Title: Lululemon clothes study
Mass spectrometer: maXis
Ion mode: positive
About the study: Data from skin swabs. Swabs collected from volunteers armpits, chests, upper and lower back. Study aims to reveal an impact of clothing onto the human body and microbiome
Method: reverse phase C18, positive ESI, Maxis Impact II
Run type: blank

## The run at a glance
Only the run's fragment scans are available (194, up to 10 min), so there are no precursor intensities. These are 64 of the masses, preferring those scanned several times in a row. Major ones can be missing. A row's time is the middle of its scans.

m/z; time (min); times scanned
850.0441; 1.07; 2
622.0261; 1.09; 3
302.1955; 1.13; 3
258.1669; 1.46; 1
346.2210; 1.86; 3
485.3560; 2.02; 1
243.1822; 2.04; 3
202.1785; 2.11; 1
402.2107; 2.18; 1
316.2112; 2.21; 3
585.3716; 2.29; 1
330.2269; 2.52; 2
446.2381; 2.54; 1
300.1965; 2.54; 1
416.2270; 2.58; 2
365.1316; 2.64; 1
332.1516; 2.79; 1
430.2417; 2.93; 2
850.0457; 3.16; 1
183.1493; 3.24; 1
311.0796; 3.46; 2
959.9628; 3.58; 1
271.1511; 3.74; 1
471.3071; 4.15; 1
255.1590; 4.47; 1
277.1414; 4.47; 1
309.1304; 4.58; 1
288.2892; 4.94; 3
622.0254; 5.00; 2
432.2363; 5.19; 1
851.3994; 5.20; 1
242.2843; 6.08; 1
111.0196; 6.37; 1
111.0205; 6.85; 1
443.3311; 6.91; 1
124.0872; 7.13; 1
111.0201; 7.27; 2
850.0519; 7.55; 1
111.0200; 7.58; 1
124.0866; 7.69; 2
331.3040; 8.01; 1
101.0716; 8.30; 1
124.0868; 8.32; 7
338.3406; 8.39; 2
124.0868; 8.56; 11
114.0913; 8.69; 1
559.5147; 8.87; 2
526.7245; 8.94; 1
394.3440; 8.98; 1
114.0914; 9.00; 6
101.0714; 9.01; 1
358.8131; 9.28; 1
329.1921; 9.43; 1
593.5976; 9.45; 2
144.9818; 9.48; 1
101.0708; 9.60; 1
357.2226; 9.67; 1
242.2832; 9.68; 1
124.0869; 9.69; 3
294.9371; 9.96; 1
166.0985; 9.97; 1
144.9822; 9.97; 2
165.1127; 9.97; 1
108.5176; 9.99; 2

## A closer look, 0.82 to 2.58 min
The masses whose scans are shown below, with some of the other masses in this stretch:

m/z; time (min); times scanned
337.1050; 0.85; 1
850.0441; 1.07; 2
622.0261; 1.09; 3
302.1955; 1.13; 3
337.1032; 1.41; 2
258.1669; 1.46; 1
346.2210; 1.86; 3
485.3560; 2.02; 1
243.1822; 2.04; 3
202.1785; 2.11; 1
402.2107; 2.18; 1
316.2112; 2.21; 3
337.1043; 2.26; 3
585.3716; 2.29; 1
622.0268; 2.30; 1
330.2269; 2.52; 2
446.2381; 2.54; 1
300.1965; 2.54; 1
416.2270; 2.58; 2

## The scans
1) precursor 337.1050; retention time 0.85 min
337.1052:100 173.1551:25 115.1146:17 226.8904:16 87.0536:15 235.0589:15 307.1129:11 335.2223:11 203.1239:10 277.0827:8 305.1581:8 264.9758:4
Ion formula C18H18NaO5+; adduct and structure open. This ion alone may not settle the call.

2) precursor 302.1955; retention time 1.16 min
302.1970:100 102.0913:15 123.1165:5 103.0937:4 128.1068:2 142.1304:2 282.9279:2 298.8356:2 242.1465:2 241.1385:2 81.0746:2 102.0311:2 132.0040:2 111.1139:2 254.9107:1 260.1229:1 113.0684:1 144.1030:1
Best ion formula, uncertain: C15H28NO5+. Confidence 0.57.
Fragment ions:
- 102.0913 = C5H12NO+
- 123.1165 = C9H15+
- 128.1068 = C7H14NO+
- 144.1030 = C7H14NO2+
- 302.1970 = C15H28NO5+ (precursor)
Possible structures for C15H27NO5 [M+H]+ (probability):
- CCON1C(C)(C)CC(OC(=O)CCC(=O)O)CC1(C)C (0.08)
- CC1(C)CC(OC(=O)CCC(=O)O)CC(C)(C)N1CCO (0.05)
- other (0.87)

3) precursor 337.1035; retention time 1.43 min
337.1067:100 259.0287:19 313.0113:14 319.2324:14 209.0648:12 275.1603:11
Ion formula C18H18NaO5+; adduct and structure open. This ion alone may not settle the call.

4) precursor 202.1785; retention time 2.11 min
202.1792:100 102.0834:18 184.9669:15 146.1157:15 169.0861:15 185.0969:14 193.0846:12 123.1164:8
Best ion formula, uncertain: C11H24NO2+. This scan alone may not settle the call.

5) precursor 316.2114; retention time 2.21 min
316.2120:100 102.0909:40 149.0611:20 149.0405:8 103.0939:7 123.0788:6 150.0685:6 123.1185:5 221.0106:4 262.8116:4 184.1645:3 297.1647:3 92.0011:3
Best ion formula, uncertain: C16H30NO5+. Confidence 0.51.
Fragment ions:
- 102.0909 = C5H12NO+
- 123.0788 = C8H11O+
- 123.1185 = C9H15+
- 149.0611 = C9H9O2+
- 316.2120 = C16H30NO5+ (precursor)

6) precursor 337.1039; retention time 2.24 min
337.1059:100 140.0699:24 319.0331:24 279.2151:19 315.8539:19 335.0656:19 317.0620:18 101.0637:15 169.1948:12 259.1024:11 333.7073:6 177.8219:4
Best ion formula, uncertain: C18H18NaO5+. This ion alone may not settle the call.

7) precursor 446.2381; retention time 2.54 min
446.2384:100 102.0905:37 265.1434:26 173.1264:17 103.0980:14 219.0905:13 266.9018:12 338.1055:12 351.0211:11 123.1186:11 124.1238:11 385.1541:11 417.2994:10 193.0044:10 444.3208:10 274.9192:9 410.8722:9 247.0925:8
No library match. No confident formula. Fragments with one fitting formula: 123.1186 C9H15+, 103.0980 C3H11N4+.

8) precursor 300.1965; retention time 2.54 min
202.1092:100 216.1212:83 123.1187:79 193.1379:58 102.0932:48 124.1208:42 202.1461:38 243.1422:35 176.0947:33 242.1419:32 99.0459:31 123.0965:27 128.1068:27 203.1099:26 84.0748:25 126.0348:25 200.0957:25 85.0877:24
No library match. No confident formula. Fragments with one fitting formula: 123.1187 C9H15+, 102.0932 C5H12NO+, 99.0459 C5H7O2+.

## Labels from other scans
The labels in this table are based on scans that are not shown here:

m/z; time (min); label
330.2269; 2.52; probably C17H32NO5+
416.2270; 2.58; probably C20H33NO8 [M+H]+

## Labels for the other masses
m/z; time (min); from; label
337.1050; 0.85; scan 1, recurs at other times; probably C18H18NaO5+ (perhaps background, or a peak's tail)
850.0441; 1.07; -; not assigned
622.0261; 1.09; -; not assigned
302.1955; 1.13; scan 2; tentatively C15H28NO5+
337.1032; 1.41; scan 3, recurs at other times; probably C18H18NaO5+ (perhaps background, or a peak's tail)
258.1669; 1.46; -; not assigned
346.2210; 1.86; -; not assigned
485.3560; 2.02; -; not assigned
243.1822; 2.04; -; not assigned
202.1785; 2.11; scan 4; tentatively C11H24NO2+
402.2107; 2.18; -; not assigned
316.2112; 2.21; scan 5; tentatively C16H30NO5+
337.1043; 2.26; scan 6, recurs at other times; tentatively C18H18NaO5+ (perhaps background, or a peak's tail)
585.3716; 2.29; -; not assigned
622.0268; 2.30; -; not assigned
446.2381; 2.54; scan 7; not assigned
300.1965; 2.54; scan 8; not assigned